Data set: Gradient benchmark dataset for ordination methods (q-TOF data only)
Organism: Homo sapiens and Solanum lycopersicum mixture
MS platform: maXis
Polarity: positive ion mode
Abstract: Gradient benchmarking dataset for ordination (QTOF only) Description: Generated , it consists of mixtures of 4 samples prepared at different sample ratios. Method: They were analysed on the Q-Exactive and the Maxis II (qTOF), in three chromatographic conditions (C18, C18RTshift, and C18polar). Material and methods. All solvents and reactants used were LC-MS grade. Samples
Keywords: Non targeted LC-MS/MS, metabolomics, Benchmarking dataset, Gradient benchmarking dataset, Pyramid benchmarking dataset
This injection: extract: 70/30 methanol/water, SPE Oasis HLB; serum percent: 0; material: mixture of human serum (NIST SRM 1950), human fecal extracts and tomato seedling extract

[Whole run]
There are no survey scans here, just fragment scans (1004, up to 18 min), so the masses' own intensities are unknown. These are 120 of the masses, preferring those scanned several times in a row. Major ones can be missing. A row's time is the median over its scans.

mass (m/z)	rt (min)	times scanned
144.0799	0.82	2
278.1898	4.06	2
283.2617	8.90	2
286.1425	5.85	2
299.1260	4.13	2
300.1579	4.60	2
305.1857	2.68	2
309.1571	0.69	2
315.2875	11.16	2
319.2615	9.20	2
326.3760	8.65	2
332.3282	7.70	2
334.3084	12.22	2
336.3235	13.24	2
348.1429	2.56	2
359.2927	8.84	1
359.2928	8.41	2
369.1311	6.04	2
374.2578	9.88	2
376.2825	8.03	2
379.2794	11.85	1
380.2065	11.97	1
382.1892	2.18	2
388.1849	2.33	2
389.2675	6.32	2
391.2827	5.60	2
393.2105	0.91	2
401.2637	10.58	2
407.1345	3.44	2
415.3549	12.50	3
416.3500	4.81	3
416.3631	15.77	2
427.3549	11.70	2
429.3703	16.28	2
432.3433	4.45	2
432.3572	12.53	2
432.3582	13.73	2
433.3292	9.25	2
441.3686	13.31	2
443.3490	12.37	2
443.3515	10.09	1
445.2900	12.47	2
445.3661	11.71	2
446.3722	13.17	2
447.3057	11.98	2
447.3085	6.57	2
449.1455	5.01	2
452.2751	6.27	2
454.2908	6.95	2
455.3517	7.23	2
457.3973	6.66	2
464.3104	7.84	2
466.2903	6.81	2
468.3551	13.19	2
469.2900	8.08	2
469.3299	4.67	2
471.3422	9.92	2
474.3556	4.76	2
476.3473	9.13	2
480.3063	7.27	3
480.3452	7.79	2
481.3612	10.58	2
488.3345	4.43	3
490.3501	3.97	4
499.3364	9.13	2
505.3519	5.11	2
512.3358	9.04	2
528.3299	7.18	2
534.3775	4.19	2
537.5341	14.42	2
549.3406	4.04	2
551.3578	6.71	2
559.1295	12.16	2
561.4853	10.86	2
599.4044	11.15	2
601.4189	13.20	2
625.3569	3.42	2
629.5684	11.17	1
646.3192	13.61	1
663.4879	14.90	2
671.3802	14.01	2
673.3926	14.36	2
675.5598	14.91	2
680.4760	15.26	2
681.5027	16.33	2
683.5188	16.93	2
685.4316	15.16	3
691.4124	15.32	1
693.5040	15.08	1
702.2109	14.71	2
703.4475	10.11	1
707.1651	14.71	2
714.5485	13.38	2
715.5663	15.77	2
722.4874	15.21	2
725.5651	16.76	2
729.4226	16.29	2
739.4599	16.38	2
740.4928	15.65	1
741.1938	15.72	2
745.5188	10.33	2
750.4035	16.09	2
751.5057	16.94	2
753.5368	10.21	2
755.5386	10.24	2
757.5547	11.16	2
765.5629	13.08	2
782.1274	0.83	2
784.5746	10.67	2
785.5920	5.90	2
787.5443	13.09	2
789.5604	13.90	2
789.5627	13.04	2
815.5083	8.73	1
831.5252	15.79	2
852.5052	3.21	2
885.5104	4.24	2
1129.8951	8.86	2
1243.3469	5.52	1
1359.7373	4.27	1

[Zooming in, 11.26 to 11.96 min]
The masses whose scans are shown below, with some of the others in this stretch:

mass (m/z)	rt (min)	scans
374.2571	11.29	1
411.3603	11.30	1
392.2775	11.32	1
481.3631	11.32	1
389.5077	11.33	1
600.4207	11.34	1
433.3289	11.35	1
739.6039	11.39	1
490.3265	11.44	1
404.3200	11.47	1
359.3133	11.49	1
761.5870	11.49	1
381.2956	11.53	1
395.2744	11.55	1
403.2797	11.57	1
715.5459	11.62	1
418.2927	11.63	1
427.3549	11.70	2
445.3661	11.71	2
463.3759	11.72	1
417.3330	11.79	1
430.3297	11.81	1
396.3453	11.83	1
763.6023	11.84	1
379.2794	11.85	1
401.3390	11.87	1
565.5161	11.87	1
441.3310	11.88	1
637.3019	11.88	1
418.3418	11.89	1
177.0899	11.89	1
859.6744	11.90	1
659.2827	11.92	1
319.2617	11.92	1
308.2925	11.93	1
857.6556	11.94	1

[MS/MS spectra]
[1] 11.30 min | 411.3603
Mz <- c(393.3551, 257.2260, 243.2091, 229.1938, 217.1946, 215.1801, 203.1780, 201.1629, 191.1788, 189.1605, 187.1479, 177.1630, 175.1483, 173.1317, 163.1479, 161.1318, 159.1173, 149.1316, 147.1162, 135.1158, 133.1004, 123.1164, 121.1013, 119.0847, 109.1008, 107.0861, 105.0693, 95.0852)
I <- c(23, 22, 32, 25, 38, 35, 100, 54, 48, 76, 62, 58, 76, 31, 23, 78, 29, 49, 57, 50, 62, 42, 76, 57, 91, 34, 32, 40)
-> Likely formula C29H46O ([M+H]+, ion C29H47O+). (p = 0.83). Class: Prenol lipids.
Annotated peaks: 95.0852 = C7H11+; 105.0693 = C8H9+; 107.0861 = C8H11+; 109.1008 = C8H13+; 119.0847 = C9H11+; 121.1013 = C9H13+; 123.1164 = C9H15+; 133.1004 = C10H13+; 135.1158 = C10H15+; 147.1162 = C11H15+; 149.1316 = C11H17+; 159.1173 = C12H15+; 161.1318 = C12H17+; 163.1479 = C12H19+; 173.1317 = C13H17+; 175.1483 = C13H19+; 177.1630 = C13H21+; 187.1479 = C14H19+; 191.1788 = C14H23+; 201.1629 = C15H21+; 203.1780 = C15H23+; 217.1946 = C16H25+ (loss of C13H22O); 229.1938 = C17H25+ (loss of C12H22O); 257.2260 = C19H29+ (loss of C10H18O)
Ranked candidates for C29H46O [M+H]+: CC1(C)CCC2CCC3(C)C(=CCC4C5(C)CCC(=O)C(C)(C)C5CCC43C)C2C1 (0.26); CC1CCC2(C)CCC3(C)C(=CCC4C5(C)CCC(=O)C(C)C5CCC43C)C2C1C (0.03); something else (0.71)

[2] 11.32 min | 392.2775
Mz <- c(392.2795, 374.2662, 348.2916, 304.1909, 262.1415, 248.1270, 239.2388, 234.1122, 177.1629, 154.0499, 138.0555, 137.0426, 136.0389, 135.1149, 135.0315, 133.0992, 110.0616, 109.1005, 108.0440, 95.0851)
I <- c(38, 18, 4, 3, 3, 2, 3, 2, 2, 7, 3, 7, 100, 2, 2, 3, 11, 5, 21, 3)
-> Likely 5-(hexadecanoylamino)-2-hydroxybenzoic acid, CCCCCCCCCCCCCCCC(=O)Nc1ccc(O)c(C(=O)O)c1 or a close isomer (C23H37NO4, [M+H]+). (p = 0.74). Class: Benzene and substituted derivatives.
Annotated peaks: 108.0440 = C6H6NO+; 109.1005 = C8H13+; 136.0389 = C7H6NO2+; 154.0499 = C7H8NO3+; 392.2795 = C23H38NO4+ precursor

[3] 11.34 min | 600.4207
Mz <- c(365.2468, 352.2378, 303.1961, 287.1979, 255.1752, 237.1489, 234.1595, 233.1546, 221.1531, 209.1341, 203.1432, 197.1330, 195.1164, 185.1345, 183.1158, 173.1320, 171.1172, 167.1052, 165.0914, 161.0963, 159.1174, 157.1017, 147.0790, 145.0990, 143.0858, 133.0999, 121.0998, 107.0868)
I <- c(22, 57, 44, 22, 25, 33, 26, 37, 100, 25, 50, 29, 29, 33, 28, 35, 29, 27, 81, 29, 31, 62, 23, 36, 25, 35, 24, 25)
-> Small ions: 173.1320 C13H17+, 143.0858 C11H11+. No formula scored well. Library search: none.

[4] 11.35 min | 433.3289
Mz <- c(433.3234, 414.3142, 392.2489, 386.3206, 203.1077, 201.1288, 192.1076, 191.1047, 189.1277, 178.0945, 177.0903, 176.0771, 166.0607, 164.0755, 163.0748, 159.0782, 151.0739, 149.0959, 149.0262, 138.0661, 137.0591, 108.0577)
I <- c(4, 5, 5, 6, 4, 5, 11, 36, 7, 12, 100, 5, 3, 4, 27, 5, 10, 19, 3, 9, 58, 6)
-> Likely formula C27H44O4 ([M+H]+, ion C27H45O4+). A better scan would help confirm this. (p = 0.78).
Annotated peaks: 137.0591 = C8H9O2+; 149.0959 = C10H13O+; 163.0748 = C10H11O2+; 177.0903 = C11H13O2+; 189.1277 = C13H17O+
Ranked candidates for C27H44O4 [M+H]+: Cc1cc(O)cc2c1OC(C)(CCCC(C)CCCC(C)CCCC(C)C(=O)O)CC2 (0.35); something else (0.65)

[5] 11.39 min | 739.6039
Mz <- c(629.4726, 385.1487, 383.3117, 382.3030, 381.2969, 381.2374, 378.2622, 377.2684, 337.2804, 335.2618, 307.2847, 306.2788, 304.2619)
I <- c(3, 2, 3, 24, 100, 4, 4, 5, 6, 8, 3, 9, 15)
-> Ion formula probably C42H84NaO8+. (p = 0.88).
Annotated peaks: 377.2684 = C23H37O4+; 381.2969 = C21H42NaO4+

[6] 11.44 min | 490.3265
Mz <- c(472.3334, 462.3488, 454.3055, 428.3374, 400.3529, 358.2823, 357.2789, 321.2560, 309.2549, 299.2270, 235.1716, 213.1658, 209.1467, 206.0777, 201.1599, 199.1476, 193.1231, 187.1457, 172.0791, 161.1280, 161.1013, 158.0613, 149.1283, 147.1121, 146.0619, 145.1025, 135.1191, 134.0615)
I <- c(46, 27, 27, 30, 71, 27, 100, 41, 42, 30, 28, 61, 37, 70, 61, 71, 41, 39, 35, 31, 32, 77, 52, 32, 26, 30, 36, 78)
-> Neutral losses: 2 H2O to 454.3055. Small ions: 161.1280 C7H17N2O2+, 149.1283 C6H17N2O2+, 147.1121 C6H15N2O2+. No formula scored well. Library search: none.

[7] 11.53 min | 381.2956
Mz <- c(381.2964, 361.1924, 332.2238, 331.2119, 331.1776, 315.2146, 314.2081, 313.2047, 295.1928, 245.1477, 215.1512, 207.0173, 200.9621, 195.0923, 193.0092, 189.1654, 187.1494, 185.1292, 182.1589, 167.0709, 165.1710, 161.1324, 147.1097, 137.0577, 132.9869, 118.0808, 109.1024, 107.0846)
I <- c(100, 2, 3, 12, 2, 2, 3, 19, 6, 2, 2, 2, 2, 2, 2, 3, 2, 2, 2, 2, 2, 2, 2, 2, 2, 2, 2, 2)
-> The ion is C21H42NaO4+. Another ion of the same compound would help confirm this.

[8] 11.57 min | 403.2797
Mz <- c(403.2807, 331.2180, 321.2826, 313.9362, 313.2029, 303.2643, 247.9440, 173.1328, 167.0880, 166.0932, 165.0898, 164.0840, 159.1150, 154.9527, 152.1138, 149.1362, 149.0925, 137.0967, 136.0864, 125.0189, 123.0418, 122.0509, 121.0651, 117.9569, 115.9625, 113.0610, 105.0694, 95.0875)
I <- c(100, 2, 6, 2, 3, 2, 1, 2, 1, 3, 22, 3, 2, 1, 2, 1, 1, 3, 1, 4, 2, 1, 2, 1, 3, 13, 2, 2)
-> Small ions: 136.0864 C7H10N3+, 121.0651 C8H9O+, 105.0694 C8H9+. No formula scored well. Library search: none.

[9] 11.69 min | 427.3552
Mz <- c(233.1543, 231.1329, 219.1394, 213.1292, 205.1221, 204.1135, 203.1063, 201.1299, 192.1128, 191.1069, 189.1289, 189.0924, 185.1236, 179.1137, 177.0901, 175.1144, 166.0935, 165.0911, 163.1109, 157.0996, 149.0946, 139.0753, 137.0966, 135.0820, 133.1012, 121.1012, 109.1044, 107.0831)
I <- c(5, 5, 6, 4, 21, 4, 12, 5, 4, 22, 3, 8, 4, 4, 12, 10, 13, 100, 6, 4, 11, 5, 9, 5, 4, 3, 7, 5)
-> Ion formula probably C29H47O2+. A better scan would help confirm this. (p = 0.90).
Annotated peaks: 133.1012 = C10H13+; 137.0966 = C9H13O+; 139.0753 = C8H11O2+; 163.1109 = C11H15O+; 165.0911 = C10H13O2+; 177.0901 = C11H13O2+; 191.1069 = C12H15O2+; 203.1063 = C13H15O2+; 205.1221 = C13H17O2+
Ranked candidates for C29H46O2 [M+H]+: CC(C)=CCCC(C)=CCCC(C)CCCC1(C)CCc2c(C)c(O)c(C)c(C)c2O1 (0.12); CC(C)=CCCC(C)CCCC(C)=CCCC1(C)CCc2c(C)c(O)c(C)c(C)c2O1 (in silico) (0.03); Cc1c(C)c2c(c(C)c1O)CCC(C)(CCCC(C)CC=CC(C)C=CCC(C)C)O2 (0.03); something else (0.82)

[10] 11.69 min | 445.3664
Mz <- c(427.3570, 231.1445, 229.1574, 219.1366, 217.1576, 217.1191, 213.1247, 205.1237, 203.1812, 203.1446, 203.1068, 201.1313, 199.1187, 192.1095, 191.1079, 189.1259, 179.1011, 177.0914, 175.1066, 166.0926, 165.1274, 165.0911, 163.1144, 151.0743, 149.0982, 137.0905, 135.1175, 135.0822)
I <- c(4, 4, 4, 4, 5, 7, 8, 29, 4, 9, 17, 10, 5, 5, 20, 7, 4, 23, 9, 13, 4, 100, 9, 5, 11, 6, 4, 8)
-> The ion is C29H49O3+. (p = 0.96). Class: Prenol lipids. A better scan would help confirm this.
Annotated peaks: 135.1175 = C10H15+; 151.0743 = C9H11O2+; 165.0911 = C10H13O2+; 165.1274 = C11H17O+; 177.0914 = C11H13O2+; 203.1068 = C13H15O2+; 217.1576 = C15H21O+; 219.1366 = C14H19O2+; 229.1574 = C16H21O+

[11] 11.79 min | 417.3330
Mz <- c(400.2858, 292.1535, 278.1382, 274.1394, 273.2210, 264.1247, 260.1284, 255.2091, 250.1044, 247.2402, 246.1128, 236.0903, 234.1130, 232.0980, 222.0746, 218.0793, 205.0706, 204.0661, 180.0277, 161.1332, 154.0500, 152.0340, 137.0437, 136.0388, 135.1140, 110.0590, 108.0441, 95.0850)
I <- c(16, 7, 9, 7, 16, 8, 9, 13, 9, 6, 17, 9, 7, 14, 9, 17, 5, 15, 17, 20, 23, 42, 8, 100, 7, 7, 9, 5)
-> Ion formula probably C27H45O3+. A better scan would help confirm this. Much of the strong signal is not assigned to this ion.

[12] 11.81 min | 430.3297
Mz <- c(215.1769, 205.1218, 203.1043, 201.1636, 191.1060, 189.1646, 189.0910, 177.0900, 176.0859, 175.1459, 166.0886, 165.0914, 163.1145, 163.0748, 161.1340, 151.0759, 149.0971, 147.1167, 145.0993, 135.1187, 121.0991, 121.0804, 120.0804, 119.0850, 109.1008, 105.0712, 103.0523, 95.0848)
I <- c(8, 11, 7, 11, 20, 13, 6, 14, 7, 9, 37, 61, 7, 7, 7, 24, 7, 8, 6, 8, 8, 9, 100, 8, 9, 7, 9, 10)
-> Probably FA 18:1 amide of phenylalanine, C27H43NO3, as [M+H]+. (p = 0.77).
Annotated peaks: 95.0848 = C7H11+; 109.1008 = C8H13+; 119.0850 = C9H11+; 120.0804 = C8H10N+; 147.1167 = C11H15+; 151.0759 = C9H11O2+; 163.0748 = C10H11O2+; 165.0914 = C10H13O2+; 177.0900 = C11H13O2+; 189.0910 = C12H13O2+; 191.1060 = C12H15O2+; 201.1636 = C15H21+; 205.1218 = C13H17O2+

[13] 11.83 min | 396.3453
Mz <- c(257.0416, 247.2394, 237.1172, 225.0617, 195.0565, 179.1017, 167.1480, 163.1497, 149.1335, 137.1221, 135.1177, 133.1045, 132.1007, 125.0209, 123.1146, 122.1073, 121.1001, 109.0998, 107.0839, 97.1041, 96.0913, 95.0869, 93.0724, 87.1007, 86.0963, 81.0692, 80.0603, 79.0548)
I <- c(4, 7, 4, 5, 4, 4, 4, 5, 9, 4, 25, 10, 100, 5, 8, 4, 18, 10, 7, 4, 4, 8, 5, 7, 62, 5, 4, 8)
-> Probably FA 18:1 amide of leucine, C24H45NO3, as [M+H]+. A better scan would help confirm this. (p = 0.85).
Annotated peaks: 79.0548 = C6H7+; 81.0692 = C6H9+; 86.0963 = C5H12N+; 121.1001 = C9H13+; 132.1007 = C6H14NO2+

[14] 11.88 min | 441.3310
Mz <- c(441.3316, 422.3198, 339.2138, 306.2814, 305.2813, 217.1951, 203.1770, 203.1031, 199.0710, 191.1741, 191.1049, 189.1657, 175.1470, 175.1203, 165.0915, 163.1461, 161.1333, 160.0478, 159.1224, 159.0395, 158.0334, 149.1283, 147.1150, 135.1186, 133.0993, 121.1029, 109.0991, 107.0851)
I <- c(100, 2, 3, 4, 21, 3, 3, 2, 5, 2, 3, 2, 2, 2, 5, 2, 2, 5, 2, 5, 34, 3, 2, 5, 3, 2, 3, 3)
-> Ion formula probably C27H46NaO3+. A better scan would help confirm this. (p = 0.74).
Annotated peaks: 107.0851 = C8H11+; 158.0334 = C8H7NaO2+•; 165.0915 = C10H13O2+; 175.1470 = C13H19+; 203.1031 = C11H16NaO2+; 217.1951 = C16H25+; 305.2813 = C19H38NaO+ (loss of C8H8O2); 441.3316 = C27H46NaO3+ precursor

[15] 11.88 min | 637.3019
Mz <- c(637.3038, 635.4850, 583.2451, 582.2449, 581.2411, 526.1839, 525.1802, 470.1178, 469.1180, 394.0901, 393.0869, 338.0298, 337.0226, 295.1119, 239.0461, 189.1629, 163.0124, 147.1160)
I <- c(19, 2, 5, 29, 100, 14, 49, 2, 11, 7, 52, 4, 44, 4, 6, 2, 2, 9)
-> Ion formula probably C33H51O8P2+. (p = 0.58).
Annotated peaks: 147.1160 = C11H15+; 239.0461 = C11H12O4P+; 337.0226 = C11H15O8P2+; 393.0869 = C15H23O8P2+; 469.1180 = C21H27O8P2+ (loss of C12H24); 525.1802 = C25H35O8P2+ (loss of C8H16); 581.2411 = C29H43O8P2+ (loss of C4H8); 637.3038 = C33H51O8P2+ precursor
Ranked candidates for C33H50O8P2 [M+H]+: CC(C)(C)c1ccc(OP2(=O)OCC3(CO2)COP(=O)(Oc2ccc(C(C)(C)C)cc2C(C)(C)C)OC3)c(C(C)(C)C)c1 (0.47); something else (0.53)

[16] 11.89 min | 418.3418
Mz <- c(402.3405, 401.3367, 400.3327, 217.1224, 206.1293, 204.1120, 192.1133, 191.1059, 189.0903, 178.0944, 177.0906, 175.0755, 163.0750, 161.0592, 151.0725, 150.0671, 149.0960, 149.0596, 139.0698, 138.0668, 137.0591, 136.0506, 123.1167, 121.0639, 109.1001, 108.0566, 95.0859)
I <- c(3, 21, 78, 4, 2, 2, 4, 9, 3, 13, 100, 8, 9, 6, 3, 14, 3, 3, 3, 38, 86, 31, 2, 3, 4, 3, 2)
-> Neutral losses: H2O to 400.3327. Tentative formulas, best first: C25H44N3O2+ 0.78. If right, neutral C25H43N3O2, [M+H]+. Under C25H44N3O2+: fragment formulas: 400.3327 C25H42N3O+, 191.1059 C12H15O2+, 177.0906 C11H13O2+, 175.0755 C11H11O2+, 163.0750 C10H11O2+, 161.0592 C10H9O2+, 137.0591 C8H9O2+, 136.0506 C6H6N3O+. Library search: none.

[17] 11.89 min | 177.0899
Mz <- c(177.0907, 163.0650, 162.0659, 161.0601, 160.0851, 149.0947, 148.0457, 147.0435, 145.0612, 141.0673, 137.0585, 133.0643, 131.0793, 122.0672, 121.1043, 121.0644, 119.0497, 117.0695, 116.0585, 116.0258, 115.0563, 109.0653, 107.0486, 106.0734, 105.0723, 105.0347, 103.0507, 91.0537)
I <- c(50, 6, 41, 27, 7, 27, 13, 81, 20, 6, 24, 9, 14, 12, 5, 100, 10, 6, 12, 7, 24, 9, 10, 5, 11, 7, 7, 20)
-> Ion formula probably C11H13O2+. May be an in-source fragment. (p = 0.89).
Annotated peaks: 91.0537 = C7H7+ (loss of C4H6O2); 107.0486 = C7H7O+ (loss of C4H6O); 109.0653 = C7H9O+ (loss of C4H4O); 117.0695 = C9H9+ (loss of C2H4O2); 119.0497 = C8H7O+ (loss of C3H6O); 121.0644 = C8H9O+ (loss of C3H4O); 133.0643 = C9H9O+ (loss of C2H4O); 137.0585 = C8H9O2+ (loss of C3H4); 147.0435 = C9H7O2+ (loss of C2H6); 161.0601 = C10H9O2+ (loss of CH4); 177.0907 = C11H13O2+ precursor

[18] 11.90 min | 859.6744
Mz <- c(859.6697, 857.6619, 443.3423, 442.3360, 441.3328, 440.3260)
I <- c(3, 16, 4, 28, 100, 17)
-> Ion formula probably C54H92NaO6+. (p = 0.88). Class: Steroids and steroid derivatives.
Annotated peaks: 441.3328 = C27H46NaO3+; 859.6697 = C54H92NaO6+ precursor

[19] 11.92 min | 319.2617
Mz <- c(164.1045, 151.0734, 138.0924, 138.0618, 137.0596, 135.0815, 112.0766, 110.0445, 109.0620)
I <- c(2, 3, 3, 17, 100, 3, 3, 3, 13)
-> Small ions: 137.0596 C8H9O2+. Tentative formulas, best first: C21H35O2+ 0.37. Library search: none.

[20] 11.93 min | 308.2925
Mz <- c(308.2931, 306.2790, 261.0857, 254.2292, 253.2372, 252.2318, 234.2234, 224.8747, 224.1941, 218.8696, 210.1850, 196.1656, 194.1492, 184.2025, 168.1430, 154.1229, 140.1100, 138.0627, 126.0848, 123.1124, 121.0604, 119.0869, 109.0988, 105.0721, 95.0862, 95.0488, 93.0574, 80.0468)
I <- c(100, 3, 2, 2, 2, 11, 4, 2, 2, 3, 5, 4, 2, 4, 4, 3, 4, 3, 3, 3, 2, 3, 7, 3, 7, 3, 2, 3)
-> Ion formula probably C20H38NO+.

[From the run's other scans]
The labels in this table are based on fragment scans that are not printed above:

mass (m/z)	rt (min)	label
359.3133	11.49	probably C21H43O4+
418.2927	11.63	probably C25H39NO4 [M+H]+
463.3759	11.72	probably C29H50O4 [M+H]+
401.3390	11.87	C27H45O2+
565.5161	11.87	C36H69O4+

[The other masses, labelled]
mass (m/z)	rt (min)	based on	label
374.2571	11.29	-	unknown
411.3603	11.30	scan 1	probably C29H46O [M+H]+
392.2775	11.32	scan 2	likely 5-(hexadecanoylamino)-2-hydroxybenzoic acid or an isomer, C23H37NO4 [M+H]+
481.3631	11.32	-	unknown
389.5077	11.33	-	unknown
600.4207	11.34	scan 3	unknown
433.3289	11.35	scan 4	probably C27H44O4 [M+H]+
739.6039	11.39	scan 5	tentatively C42H84NaO8+
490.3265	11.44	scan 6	unknown
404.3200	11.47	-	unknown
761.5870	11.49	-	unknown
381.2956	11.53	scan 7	probably C21H42NaO4+
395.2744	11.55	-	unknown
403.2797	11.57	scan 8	unknown
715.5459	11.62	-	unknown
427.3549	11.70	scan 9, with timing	probably [M+H-2H2O]+ of the molecule that gives 463.3759 (C29H50O4)
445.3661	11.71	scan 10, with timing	probably [M+H-H2O]+ of the molecule that gives 463.3759 (C29H50O4)
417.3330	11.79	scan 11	tentatively C27H45O3+ (the spectrum may be mixed)
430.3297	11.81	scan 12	likely FA 18:1 amide of phenylalanine, C27H43NO3 [M+H]+
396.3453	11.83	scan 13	likely FA 18:1 amide of leucine, C24H45NO3 [M+H]+
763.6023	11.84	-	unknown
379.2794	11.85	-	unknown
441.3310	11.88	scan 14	tentatively C27H46NaO3+
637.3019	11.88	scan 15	tentatively C33H51O8P2+
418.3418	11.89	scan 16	unknown
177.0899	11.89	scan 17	tentatively C11H13O2+
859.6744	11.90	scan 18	tentatively C54H92NaO6+
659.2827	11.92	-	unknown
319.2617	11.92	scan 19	unknown
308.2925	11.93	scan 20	tentatively C20H38NO+
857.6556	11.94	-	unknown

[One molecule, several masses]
- At 11.72 min, 3 masses probably come from one molecule, C29H50O4: 463.3759 [M+H]+, 445.3661 [M+H-H2O]+ and 427.3549 [M+H-2H2O]+.